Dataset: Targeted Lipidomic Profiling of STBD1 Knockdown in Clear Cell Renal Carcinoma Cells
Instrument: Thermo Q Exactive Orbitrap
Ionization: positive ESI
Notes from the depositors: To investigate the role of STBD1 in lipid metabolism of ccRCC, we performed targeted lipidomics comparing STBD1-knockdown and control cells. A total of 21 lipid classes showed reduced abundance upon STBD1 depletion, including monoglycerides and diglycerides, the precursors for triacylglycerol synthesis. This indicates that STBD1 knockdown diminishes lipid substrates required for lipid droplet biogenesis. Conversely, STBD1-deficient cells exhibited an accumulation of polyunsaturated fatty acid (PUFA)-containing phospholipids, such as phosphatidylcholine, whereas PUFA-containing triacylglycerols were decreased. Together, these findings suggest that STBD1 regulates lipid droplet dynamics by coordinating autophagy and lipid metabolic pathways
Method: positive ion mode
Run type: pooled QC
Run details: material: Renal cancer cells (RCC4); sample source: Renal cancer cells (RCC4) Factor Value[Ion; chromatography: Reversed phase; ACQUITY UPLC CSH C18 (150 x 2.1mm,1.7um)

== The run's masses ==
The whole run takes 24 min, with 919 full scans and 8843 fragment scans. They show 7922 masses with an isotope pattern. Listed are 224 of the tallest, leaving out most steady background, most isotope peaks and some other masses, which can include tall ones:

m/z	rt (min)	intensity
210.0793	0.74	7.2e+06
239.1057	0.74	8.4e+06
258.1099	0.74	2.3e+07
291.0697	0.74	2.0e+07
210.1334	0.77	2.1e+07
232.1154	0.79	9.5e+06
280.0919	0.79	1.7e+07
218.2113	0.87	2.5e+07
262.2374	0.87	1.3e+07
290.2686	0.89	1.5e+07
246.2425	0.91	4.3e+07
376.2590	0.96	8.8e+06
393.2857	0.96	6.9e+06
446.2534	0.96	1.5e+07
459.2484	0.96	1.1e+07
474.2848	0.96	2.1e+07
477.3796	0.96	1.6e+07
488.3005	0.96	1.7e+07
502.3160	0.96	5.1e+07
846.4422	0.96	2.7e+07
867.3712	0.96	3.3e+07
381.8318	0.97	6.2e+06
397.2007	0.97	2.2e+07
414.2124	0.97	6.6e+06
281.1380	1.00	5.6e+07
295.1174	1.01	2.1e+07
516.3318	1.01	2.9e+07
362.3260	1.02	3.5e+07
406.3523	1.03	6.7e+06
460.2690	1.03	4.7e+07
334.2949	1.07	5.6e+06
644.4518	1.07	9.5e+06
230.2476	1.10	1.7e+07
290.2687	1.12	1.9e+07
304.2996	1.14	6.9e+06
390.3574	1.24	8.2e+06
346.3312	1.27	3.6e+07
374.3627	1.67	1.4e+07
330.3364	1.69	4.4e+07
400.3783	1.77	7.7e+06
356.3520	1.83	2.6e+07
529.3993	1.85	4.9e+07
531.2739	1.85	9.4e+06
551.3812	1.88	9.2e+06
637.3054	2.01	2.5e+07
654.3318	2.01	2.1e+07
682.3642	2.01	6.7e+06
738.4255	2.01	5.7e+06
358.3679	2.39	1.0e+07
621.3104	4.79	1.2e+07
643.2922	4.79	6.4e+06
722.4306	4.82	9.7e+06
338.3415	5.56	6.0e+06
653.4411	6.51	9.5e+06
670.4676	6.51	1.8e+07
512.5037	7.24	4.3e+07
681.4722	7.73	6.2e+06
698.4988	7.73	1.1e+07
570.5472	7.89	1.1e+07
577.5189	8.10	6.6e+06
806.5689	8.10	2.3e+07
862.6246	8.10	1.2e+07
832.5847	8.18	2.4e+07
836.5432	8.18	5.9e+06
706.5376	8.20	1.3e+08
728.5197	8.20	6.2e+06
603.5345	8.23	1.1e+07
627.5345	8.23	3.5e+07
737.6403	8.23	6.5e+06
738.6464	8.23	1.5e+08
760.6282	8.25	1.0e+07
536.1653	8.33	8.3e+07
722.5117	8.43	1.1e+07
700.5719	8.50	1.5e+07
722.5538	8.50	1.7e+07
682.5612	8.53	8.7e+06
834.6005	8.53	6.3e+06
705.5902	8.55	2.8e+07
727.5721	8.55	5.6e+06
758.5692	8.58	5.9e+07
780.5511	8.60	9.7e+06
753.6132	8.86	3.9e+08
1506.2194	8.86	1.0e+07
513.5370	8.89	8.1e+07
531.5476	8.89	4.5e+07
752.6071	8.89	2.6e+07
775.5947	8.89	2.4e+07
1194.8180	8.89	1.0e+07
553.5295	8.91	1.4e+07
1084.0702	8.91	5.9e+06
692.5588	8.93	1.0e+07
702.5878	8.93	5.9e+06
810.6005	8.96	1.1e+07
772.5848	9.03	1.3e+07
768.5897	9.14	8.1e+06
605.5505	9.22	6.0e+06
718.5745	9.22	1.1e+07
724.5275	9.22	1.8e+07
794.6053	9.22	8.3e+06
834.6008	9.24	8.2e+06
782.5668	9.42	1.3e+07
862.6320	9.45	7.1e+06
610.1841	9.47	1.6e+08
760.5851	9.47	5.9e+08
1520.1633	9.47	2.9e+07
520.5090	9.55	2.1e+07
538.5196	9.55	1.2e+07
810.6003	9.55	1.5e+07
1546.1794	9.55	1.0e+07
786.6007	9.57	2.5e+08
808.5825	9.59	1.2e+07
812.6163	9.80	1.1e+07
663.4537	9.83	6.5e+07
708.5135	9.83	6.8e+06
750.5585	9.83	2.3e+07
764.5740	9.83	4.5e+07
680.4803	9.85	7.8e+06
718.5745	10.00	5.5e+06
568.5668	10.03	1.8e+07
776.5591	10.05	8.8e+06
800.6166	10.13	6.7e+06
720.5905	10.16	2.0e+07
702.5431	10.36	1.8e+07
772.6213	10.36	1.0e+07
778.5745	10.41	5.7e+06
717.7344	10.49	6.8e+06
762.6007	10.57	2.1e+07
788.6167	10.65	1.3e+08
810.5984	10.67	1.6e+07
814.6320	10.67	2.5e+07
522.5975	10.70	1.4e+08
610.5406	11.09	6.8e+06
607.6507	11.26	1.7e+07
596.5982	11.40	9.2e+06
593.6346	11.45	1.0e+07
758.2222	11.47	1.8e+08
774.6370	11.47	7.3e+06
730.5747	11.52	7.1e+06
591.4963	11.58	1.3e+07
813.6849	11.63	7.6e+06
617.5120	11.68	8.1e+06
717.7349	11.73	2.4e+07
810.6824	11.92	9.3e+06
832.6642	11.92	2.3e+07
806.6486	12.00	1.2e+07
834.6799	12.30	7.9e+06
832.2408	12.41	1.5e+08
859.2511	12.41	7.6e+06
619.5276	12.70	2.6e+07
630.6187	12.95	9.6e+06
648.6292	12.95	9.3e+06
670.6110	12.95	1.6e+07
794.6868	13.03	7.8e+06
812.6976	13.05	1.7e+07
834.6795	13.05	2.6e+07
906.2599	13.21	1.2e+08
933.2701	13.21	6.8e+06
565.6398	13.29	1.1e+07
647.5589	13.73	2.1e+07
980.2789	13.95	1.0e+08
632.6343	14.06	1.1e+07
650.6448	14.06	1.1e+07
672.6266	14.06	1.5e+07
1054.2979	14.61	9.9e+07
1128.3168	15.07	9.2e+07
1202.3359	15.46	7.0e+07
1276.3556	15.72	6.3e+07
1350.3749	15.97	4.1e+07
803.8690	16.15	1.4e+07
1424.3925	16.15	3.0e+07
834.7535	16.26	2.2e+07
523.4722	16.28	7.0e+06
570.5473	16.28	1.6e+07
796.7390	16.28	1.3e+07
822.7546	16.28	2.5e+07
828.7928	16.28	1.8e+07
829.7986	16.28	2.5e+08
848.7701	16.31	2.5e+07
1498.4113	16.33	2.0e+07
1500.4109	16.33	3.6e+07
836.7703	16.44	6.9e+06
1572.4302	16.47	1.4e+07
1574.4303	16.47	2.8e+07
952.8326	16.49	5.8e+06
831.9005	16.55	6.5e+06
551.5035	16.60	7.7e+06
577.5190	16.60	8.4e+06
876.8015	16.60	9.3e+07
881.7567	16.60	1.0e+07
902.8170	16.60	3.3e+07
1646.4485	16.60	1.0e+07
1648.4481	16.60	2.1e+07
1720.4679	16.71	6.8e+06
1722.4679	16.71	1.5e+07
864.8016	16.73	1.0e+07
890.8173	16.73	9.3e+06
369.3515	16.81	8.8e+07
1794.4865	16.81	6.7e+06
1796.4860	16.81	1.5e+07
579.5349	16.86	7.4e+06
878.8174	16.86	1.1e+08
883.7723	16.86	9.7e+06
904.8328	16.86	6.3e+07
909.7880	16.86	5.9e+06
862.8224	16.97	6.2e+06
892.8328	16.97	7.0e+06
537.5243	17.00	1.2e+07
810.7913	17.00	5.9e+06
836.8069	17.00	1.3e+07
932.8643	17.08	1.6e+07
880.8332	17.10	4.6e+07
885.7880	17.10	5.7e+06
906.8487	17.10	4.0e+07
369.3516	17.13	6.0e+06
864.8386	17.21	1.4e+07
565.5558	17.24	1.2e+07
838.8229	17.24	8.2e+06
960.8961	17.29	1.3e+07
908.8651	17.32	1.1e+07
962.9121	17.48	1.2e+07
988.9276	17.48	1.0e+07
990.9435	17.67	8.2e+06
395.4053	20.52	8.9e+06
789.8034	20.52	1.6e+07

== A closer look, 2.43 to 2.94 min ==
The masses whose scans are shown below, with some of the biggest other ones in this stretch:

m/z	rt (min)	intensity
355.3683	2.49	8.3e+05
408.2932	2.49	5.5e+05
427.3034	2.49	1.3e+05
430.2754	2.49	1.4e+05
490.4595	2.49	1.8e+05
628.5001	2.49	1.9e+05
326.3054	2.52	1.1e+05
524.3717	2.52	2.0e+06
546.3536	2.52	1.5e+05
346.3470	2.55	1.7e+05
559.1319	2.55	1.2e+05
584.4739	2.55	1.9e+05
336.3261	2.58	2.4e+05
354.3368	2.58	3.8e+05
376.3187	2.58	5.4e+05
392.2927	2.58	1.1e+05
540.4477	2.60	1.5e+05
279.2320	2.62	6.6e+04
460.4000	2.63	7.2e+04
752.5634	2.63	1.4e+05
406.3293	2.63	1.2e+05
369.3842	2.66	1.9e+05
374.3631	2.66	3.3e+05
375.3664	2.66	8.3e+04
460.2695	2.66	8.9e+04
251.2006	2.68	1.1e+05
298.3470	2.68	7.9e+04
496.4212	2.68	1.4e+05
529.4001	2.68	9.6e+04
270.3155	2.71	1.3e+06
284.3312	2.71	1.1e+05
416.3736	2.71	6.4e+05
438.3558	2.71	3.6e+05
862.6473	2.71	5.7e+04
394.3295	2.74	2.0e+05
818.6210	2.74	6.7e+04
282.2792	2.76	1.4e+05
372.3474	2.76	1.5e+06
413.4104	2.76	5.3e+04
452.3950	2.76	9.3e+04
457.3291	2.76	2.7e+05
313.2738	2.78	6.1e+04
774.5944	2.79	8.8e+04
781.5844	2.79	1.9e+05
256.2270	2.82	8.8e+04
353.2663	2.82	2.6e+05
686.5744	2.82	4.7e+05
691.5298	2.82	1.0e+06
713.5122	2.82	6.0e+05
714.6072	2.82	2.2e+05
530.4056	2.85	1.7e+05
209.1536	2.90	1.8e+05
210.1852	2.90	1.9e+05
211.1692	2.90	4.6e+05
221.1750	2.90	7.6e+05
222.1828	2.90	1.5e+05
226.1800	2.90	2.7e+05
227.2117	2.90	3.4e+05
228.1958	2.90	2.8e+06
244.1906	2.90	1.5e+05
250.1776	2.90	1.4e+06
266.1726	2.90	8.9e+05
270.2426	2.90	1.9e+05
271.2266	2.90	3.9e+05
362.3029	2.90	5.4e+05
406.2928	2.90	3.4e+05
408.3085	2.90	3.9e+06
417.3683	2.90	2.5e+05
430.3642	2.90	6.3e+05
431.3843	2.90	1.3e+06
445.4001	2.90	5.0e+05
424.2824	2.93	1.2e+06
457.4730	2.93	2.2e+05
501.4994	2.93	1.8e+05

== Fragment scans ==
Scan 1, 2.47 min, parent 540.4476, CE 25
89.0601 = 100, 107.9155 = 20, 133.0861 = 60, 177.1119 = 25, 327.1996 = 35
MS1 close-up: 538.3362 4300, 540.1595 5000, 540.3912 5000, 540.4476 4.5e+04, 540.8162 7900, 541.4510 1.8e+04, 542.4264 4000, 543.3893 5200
Tentatively CCCCCCCCCCCCCCOCCOCCOCCOCCOCCOCCOCCO or a related isomer (C28H58O8, [M+NH4]+). (p = 0.60) Class: Organooxygen compounds.

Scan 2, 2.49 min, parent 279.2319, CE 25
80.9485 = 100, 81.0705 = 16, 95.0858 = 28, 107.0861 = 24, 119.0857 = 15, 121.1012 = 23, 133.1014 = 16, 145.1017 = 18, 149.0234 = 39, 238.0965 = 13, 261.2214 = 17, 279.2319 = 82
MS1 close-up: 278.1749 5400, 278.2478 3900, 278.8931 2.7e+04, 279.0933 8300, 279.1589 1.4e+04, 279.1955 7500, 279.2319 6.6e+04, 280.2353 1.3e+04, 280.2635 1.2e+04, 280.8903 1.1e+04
Ion formula C18H31O2+; adduct and structure open.

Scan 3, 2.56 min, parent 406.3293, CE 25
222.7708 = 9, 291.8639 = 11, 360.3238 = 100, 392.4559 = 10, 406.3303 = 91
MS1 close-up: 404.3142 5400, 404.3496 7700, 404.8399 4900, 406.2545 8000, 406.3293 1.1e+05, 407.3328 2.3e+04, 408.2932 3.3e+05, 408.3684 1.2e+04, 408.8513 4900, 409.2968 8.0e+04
Ion formula probably C23H45NNaO3+.

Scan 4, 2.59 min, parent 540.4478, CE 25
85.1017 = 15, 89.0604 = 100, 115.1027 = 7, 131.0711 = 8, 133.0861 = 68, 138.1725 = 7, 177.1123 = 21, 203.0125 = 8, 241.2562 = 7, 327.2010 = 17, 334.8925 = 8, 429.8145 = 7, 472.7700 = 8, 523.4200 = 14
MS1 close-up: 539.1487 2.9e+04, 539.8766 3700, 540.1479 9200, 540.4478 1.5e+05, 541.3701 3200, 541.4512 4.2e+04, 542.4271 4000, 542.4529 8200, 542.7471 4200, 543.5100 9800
Tentatively CCCCCCCCCCCCCCOCCOCCOCCOCCOCCOCCOCCO or a related isomer (C28H58O8, [M+NH4]+). (p = 0.58). Class: Organooxygen compounds.
Peaks:
  85.1017 = C6H13+
  131.0711 = C6H11O3+

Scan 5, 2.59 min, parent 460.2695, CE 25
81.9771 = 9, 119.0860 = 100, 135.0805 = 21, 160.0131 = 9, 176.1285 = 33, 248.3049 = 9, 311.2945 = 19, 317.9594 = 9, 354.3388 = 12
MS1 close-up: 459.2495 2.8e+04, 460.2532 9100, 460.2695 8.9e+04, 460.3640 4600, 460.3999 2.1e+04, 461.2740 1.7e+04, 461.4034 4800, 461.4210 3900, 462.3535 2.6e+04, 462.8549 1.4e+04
Ion formula probably C26H38NO6+. A better scan would help confirm this. (p = 0.78).
Peaks:
  119.0860 = C9H11+
  135.0805 = C9H11O+
  176.1285 = C8H18NO3+

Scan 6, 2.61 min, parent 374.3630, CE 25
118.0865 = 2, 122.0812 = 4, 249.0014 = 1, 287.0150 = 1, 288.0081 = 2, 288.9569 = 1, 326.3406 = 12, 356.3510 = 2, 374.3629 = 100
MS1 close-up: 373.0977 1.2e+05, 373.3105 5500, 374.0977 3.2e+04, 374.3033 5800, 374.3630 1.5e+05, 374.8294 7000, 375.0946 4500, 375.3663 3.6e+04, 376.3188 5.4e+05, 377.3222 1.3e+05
Ion formula probably C22H48NO3+. A better scan would help confirm this.

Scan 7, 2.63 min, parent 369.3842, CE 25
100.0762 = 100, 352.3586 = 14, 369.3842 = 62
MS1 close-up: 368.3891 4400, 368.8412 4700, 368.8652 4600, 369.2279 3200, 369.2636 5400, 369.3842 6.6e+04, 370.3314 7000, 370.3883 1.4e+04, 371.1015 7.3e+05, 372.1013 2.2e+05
Ion formula C23H49N2O+; adduct and structure open. (p = 0.99).
Peaks:
  100.0762 = C5H10NO+
  352.3586 = C23H46NO+
  369.3842 = C23H49N2O+ precursor
Structure candidates for C23H48N2O [M+H]+, most likely first:
  7% N-[2-[heptadecyl(methyl)amino]ethyl]-N-methylacetamide, CCCCCCCCCCCCCCCCCN(C)CCN(C)C(C)=O
  4% 4-amino-N-octadecylpentanamide, CCCCCCCCCCCCCCCCCCNC(=O)CCC(C)N
  89% other

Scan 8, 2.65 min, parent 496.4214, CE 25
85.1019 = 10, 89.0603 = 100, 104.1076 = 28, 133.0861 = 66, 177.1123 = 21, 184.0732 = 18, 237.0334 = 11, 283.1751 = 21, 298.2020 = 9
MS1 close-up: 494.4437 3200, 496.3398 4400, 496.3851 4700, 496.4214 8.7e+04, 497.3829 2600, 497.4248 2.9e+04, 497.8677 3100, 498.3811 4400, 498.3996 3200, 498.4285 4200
Ion formula C26H58NO7+; adduct and structure open. (p = 0.97). Class: Organooxygen compounds. A better scan would help confirm this.
Peaks:
  85.1019 = C6H13+

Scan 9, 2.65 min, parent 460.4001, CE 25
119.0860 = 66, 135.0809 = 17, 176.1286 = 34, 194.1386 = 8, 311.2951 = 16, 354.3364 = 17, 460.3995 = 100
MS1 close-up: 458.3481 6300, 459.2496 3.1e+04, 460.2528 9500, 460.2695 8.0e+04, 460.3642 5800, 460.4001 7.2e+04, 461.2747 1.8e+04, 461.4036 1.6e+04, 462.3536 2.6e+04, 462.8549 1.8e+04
Ranked ion formulas (unconfirmed): C26H54NO5+, score 0.81. If C26H54NO5+: peaks explained: 311.2951 C20H39O2+, 194.1386 C8H20NO4+, 176.1286 C8H18NO3+, 135.0809 C9H11O+, 119.0860 C9H11+. The spectrum may be mixed.

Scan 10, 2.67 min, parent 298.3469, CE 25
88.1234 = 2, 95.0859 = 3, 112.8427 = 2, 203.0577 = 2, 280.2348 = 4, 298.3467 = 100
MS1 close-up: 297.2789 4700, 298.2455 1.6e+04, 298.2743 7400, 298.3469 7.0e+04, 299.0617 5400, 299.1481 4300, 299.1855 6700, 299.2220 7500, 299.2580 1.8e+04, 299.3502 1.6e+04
Ion formula probably C20H44N+.

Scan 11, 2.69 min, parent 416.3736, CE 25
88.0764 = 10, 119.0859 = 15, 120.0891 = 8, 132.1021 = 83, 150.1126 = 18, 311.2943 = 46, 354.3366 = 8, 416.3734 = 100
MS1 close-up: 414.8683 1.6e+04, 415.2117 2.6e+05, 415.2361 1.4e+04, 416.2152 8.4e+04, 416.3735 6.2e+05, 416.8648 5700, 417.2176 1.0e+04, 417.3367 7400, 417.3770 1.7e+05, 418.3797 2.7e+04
Tentatively CCCCCCCCCCCCCCCCCC(=O)OCCN(CCO)CCO or a related isomer (C24H49NO4, [M+H]+). (p = 0.61). Class: Fatty Acyls.
Peaks:
  88.0764 = C4H10NO+
  119.0859 = C9H11+
  132.1021 = C6H14NO2+
  150.1126 = C6H16NO3+
  416.3734 = C24H50NO4+ precursor

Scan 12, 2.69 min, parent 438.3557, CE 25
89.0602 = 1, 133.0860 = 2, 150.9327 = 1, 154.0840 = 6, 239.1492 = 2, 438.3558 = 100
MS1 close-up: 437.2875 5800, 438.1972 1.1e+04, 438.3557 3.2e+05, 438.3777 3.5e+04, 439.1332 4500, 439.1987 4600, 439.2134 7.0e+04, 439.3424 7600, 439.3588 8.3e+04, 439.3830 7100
Appears at about the same time as scan 11, and the two masses fit one molecule, C24H49NO4, as [M+H]+ there and [M+Na]+ here. Tentatively CCCCCCCCCCCCCCCCCC(=O)OCCN(CCO)CCO or a related isomer (C24H49NO4, [M+Na]+). Another ion of the same compound would help confirm this. (p = 0.58).
Peaks:
  154.0840 = C6H13NNaO2+
  438.3558 = C24H49NNaO4+ precursor

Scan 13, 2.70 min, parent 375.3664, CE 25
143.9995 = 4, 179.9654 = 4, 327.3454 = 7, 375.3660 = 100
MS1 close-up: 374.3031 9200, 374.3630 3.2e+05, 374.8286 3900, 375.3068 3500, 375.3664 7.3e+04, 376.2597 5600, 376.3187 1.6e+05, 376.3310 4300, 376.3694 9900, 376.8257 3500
Ion formula probably C22H48NO3+. What was isolated is the M+1 isotope of that ion.

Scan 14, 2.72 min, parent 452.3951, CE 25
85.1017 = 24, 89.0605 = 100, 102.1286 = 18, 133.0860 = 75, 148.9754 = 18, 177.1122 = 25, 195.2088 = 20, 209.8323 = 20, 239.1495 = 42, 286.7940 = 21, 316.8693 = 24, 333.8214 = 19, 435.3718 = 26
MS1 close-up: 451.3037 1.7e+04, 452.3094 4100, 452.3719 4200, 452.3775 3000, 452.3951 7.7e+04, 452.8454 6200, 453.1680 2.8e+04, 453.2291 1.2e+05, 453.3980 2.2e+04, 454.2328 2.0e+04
Likely formula C24H50O6 ([M+NH4]+, ion C24H54NO6+). (p = 0.90). Class: Organooxygen compounds.
Peaks:
  85.1017 = C6H13+
  239.1495 = C10H23O6+

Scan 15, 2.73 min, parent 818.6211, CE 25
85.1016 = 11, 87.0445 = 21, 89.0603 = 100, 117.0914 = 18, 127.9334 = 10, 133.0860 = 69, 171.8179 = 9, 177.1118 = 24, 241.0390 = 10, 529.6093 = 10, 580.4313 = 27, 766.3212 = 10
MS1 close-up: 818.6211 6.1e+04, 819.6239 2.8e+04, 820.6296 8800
Likely formula C41H84O14 ([M+NH4]+, ion C41H88NO14+). (p = 0.81).
Peaks:
  85.1016 = C6H13+
  87.0445 = C4H7O2+
  89.0603 = C4H9O2+
  117.0914 = C6H13O2+
  133.0860 = C6H13O3+
Structure candidates for C41H84O14 [M+NH4]+, most likely first:
  50% CCCCCCCCCCCCCCCOCCOCCOCCOCCOCCOCCOCCOCCOCCOCCOCCOCCOCCO
  50% other

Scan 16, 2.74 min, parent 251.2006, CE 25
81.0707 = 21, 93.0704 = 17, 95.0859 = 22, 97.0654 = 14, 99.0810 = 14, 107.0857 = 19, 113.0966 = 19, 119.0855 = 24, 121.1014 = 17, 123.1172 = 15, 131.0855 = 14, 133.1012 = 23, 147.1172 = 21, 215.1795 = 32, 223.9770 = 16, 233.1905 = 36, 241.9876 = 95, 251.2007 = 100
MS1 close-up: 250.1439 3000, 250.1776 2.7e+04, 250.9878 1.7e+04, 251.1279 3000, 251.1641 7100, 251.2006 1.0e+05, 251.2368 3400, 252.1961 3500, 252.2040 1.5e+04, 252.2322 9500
Ion formula C16H27O2+; adduct and structure open. (p = 0.91).
Peaks:
  81.0707 = C6H9+
  93.0704 = C7H9+
  95.0859 = C7H11+
  97.0654 = C6H9O+
  99.0810 = C6H11O+
  107.0857 = C8H11+
  113.0966 = C7H13O+
  119.0855 = C9H11+
  121.1014 = C9H13+
  123.1172 = C9H15+
  131.0855 = C10H11+
  133.1012 = C10H13+
  147.1172 = C11H15+
  215.1795 = C16H23+
  233.1905 = C16H25O+
  251.2007 = C16H27O2+ precursor

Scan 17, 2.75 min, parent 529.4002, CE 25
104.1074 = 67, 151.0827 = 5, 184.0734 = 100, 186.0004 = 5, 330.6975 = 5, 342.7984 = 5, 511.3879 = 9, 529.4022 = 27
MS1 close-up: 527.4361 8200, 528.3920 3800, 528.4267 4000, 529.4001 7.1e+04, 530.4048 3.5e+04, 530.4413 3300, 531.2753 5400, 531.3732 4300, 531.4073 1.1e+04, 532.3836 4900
Ranked ion formulas (unconfirmed): C32H53N2O4+, score 0.89. If right, neutral C32H52N2O4, [M+H]+. Small ions: 104.1074 C5H14NO+.

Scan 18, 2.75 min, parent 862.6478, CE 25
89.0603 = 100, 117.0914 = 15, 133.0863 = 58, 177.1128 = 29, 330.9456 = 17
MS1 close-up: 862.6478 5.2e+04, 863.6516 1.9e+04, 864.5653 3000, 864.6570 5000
Likely formula C43H88O15 ([M+NH4]+, ion C43H92NO15+). (p = 0.86). Class: Organooxygen compounds. A better scan would help confirm this.
Peaks:
  89.0603 = C4H9O2+
  117.0914 = C6H13O2+
  133.0863 = C6H13O3+
  177.1128 = C8H17O4+
Structure candidates for C43H88O15 [M+NH4]+, most likely first:
  15% CCCCCCCCCCCCCCCOCCOCCOCCOCCOCCOCCOCCOCCOCCOCCOCCOCCOCCOCCO
  4% CCCCCCCCCCCCCOCC(C)OCC(C)OCCOCCOCCOCCOCCOCCOCCOCCOCCOCCOCCOCCO (in silico)
  81% other

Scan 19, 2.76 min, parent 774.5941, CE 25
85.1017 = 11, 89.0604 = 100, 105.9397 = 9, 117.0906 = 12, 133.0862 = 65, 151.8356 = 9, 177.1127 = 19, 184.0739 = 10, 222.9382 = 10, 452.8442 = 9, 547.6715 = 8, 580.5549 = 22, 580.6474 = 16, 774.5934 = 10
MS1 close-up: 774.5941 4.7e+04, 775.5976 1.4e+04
Likely formula C39H80O13 ([M+NH4]+, ion C39H84NO13+). (p = 0.92). Class: Organooxygen compounds. A better scan would help confirm this.
Peaks:
  85.1017 = C6H13+
  89.0604 = C4H9O2+
  117.0906 = C6H13O2+
  133.0862 = C6H13O3+
  177.1127 = C8H17O4+
  774.5934 = C39H84NO13+ precursor
Structure candidates for C39H80O13 [M+NH4]+, most likely first:
  44% CCCCCCCCCCCCCCCOCCOCCOCCOCCOCCOCCOCCOCCOCCOCCOCCOCCO
  56% other

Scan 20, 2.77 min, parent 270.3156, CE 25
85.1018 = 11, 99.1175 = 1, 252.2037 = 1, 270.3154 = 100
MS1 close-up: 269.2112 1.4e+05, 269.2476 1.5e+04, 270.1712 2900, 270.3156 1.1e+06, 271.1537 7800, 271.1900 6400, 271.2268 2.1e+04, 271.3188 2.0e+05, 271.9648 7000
Ion formula C18H40N+; adduct and structure open. (p = 1.00). Class: Organonitrogen compounds.
Peaks:
  85.1018 = C6H13+
  99.1175 = C7H15+
  270.3154 = C18H40N+ precursor

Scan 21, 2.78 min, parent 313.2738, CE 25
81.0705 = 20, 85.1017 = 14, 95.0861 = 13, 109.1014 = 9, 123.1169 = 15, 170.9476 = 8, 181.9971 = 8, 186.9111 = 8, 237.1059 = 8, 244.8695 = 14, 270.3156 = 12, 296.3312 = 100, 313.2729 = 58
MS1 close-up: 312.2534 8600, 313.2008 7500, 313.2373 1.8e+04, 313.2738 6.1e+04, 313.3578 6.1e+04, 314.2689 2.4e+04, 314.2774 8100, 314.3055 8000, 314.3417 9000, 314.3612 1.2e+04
Small ions: 123.1169 C9H15+, 109.1014 C8H13+, 95.0861 C7H11+, 85.1017 C6H13+, 81.0705 C6H9+. The spectrum may be mixed.

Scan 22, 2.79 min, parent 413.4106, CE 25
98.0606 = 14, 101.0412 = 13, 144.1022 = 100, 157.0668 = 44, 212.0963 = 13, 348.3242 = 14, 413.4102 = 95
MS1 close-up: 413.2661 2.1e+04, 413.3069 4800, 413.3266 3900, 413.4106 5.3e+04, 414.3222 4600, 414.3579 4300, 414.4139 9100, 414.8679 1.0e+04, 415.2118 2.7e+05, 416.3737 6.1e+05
Ion formula probably C25H53N2O2+. A better scan would help confirm this. (p = 0.85).
Peaks:
  98.0606 = C5H8NO+
  144.1022 = C7H14NO2+
  413.4102 = C25H53N2O2+ precursor

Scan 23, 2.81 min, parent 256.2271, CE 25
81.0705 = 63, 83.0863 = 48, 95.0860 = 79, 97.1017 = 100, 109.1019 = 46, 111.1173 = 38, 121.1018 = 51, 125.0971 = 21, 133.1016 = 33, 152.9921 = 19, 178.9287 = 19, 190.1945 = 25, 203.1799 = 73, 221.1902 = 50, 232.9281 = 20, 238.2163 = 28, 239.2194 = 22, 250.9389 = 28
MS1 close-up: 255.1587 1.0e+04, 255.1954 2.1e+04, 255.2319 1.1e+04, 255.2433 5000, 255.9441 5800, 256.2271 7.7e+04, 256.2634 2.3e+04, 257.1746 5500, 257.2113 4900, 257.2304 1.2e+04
Likely formula C15H26O2 ([M+NH4]+, ion C15H30NO2+). (p = 0.83).
Peaks:
  81.0705 = C6H9+
  83.0863 = C6H11+
  95.0860 = C7H11+
  97.1017 = C7H13+
  109.1019 = C8H13+
  111.1173 = C8H15+
  121.1018 = C9H13+
  125.0971 = C8H13O+
  133.1016 = C10H13+
  203.1799 = C15H23+
  221.1902 = C15H25O+

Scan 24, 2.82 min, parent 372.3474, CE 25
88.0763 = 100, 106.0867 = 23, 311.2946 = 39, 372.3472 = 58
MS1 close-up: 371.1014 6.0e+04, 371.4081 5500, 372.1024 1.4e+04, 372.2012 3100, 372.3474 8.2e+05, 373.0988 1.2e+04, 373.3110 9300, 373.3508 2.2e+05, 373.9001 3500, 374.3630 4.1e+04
Likely formula C22H45NO3 ([M+H]+, ion C22H46NO3+). (p = 0.99). Class: Fatty Acyls.
Peaks:
  88.0763 = C4H10NO+
  106.0867 = C4H12NO2+
  372.3472 = C22H46NO3+ precursor
Structure candidates for C22H45NO3 [M+H]+, most likely first:
  28% N,N-bis(2-hydroxyethyl)octadecanamide, CCCCCCCCCCCCCCCCCC(=O)N(CCO)CCO
  24% 2-(2-hydroxyethylamino)ethyl octadecanoate, CCCCCCCCCCCCCCCCCC(=O)OCCNCCO
  48% other

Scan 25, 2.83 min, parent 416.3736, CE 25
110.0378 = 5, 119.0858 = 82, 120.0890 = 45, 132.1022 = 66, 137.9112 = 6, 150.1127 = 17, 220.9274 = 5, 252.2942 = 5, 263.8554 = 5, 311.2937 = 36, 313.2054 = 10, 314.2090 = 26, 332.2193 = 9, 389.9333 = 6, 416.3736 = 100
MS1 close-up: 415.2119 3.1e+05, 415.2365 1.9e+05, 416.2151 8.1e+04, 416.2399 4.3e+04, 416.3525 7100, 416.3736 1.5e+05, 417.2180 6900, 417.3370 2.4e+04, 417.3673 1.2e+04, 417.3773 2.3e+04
Tentatively CCCCCCCCCCCCCCCCCC(=O)OCCN(CCO)CCO or a related isomer (C24H49NO4, [M+H]+). (p = 0.58). Class: Fatty Acyls. A better scan would help confirm this.
Peaks:
  119.0858 = C9H11+
  132.1022 = C6H14NO2+
  150.1127 = C6H16NO3+
  416.3736 = C24H50NO4+ precursor

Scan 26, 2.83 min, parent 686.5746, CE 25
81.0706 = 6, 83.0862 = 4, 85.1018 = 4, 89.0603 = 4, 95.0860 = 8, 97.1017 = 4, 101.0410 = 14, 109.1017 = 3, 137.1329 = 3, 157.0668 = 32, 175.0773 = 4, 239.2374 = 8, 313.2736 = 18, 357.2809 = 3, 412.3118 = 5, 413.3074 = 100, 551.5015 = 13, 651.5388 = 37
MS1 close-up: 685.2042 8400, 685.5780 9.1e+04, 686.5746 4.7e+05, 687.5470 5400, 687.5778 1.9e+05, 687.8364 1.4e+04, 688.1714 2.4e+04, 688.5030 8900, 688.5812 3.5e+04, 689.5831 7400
[M+NH4]+ of DG 16:0_24:6, C43H72O5 (rule-based lipid annotation). Double-bond positions are not determined.
Peaks:
  81.0706 = C6H9+
  85.1018 = C6H13+
  95.0860 = C7H11+
  239.2374 = C16H31O+
  413.3074 = C27H41O3+
  651.5388 = C43H71O4+

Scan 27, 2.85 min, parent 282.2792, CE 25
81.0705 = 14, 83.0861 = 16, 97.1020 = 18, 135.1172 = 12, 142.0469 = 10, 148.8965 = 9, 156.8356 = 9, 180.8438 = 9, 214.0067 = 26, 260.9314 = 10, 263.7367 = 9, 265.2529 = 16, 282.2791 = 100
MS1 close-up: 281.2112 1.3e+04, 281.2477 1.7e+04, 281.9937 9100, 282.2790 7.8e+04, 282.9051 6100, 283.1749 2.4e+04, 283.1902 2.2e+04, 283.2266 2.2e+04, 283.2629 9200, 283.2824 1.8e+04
Ion formula C18H36NO+; adduct and structure open.

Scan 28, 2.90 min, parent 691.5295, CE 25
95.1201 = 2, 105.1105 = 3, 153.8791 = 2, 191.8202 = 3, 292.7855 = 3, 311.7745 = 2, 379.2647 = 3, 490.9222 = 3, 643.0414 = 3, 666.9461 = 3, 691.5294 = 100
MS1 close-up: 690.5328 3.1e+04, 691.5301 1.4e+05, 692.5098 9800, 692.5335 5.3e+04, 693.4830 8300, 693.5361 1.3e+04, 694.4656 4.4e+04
Appears at about the same time as scan 26, and together they fit one molecule, C43H72O5, as [M+NH4]+ there and [M+Na]+ here. Going by this scan only: Reads as inorganic or metal-containing ion. (p = 0.65)

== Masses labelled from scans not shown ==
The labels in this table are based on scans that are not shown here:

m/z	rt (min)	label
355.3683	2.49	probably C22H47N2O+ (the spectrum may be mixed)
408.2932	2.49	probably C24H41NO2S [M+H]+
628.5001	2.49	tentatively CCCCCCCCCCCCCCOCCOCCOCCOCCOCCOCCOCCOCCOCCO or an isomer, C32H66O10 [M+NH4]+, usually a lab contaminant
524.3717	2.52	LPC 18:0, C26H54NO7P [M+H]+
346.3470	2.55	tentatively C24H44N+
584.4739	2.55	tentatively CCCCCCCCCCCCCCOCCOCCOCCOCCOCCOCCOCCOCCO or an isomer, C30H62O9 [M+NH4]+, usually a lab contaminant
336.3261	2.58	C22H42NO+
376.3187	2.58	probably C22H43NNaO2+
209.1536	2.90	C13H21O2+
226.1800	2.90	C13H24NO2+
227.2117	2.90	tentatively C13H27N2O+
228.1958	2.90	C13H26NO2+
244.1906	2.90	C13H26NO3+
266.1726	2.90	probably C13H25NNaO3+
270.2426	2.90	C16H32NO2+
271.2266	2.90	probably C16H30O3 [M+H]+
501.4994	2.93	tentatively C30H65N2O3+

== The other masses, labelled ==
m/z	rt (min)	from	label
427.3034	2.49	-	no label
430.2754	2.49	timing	probably [M+Na]+ of the molecule that gives 408.2932 (C24H41NO2S)
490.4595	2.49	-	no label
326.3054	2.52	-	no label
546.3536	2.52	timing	probably [M+Na]+ of the molecule that gives 524.3717 (LPC 18:0)
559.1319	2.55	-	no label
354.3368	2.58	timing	probably [M+H]+ of the molecule that gives 376.3187 (C22H43NO2)
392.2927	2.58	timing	probably [M+K]+ of the molecule that gives 376.3187 (C22H43NO2)
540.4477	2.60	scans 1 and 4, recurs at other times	tentatively CCCCCCCCCCCCCCOCCOCCOCCOCCOCCOCCOCCO or an isomer, C28H58O8 [M+NH4]+, usually a lab contaminant (perhaps background, or a peak's tail)
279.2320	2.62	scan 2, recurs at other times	probably C18H31O2+ (perhaps background, or a peak's tail)
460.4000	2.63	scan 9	no label
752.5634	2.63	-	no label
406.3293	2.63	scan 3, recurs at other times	tentatively C23H45NNaO3+ (perhaps background, or a peak's tail)
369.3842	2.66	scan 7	C23H49N2O+
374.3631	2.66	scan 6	tentatively C22H48NO3+
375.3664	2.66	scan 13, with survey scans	probably an isotope peak of 374.3631
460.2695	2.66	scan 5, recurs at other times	tentatively C26H38NO6+ (perhaps background, or a peak's tail)
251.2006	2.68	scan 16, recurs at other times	C16H27O2+ (perhaps background, or a peak's tail)
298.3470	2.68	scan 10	tentatively C20H44N+
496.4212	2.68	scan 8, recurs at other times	probably C26H58NO7+ (perhaps background, or a peak's tail)
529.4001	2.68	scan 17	no label
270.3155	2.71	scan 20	C18H40N+
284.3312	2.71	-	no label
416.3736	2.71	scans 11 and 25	tentatively CCCCCCCCCCCCCCCCCC(=O)OCCN(CCO)CCO or an isomer, C24H49NO4 [M+H]+, usually a lab contaminant
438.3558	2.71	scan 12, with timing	probably [M+Na]+ of the molecule that gives 416.3736 (tentatively CCCCCCCCCCCCCCCCCC(=O)OCCN(CCO)CCO or an isomer), usually a lab contaminant
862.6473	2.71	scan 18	probably C43H88O15 [M+NH4]+
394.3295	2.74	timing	probably [M+Na]+ of the molecule that gives 372.3474 (C22H45NO3)
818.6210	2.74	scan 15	probably C41H84O14 [M+NH4]+
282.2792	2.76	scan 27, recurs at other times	probably C18H36NO+ (perhaps background, or a peak's tail)
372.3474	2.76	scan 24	probably C22H45NO3 [M+H]+
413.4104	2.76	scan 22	tentatively C25H53N2O2+
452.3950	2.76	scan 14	probably C24H50O6 [M+NH4]+
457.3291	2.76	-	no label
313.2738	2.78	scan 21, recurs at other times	no label (perhaps background, or a peak's tail)
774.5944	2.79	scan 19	probably C39H80O13 [M+NH4]+
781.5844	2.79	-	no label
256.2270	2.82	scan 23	probably C15H26O2 [M+NH4]+
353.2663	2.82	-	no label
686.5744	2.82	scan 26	DG 16:0_24:6, C43H72O5 [M+NH4]+
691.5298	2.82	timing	probably [M+Na]+ of the molecule that gives 686.5744 (DG 16:0_24:6)
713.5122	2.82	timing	probably [M+2Na-H]+ of the molecule that gives 686.5744 (DG 16:0_24:6)
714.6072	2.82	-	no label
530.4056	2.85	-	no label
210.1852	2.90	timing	probably [M+H-H2O]+ of the molecule that gives 228.1958 (C13H25NO2)
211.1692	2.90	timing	probably [M+H-NH3]+ of the molecule that gives 228.1958 (C13H25NO2)
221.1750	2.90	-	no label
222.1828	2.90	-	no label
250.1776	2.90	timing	probably [M+Na]+ of the molecule that gives 228.1958 (C13H25NO2)
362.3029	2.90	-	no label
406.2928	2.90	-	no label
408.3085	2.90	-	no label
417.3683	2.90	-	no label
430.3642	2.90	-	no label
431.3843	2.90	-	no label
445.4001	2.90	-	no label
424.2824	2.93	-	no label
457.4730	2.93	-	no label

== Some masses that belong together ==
- At 2.49 min, 2 masses probably come from one molecule, C24H41NO2S: 408.2932 [M+H]+ and 430.2754 [M+Na]+.
- At 2.52 min, 2 masses probably come from one molecule, LPC 18:0 (C26H54NO7P): 524.3717 [M+H]+ and 546.3536 [M+Na]+.
- At 2.58 min, 3 masses probably come from one molecule, C22H43NO2: 376.3187 [M+Na]+, 354.3368 [M+H]+ and 392.2927 [M+K]+.
- At 2.71 min, 2 masses probably come from one molecule, tentatively CCCCCCCCCCCCCCCCCC(=O)OCCN(CCO)CCO or an isomer (C24H49NO4), usually a lab contaminant: 416.3736 [M+H]+ and 438.3558 [M+Na]+.
- At 2.76 min, 2 masses probably come from one molecule, C22H45NO3: 372.3474 [M+H]+ and 394.3295 [M+Na]+.
- At 2.82 min, 3 masses probably come from one molecule, DG 16:0_24:6 (C43H72O5): 686.5744 [M+NH4]+, 691.5298 [M+Na]+ and 713.5122 [M+2Na-H]+.
- At 2.90 min, 4 masses probably come from one molecule, C13H25NO2: 228.1958 [M+H]+, 250.1776 [M+Na]+, 210.1852 [M+H-H2O]+ and 211.1692 [M+H-NH3]+.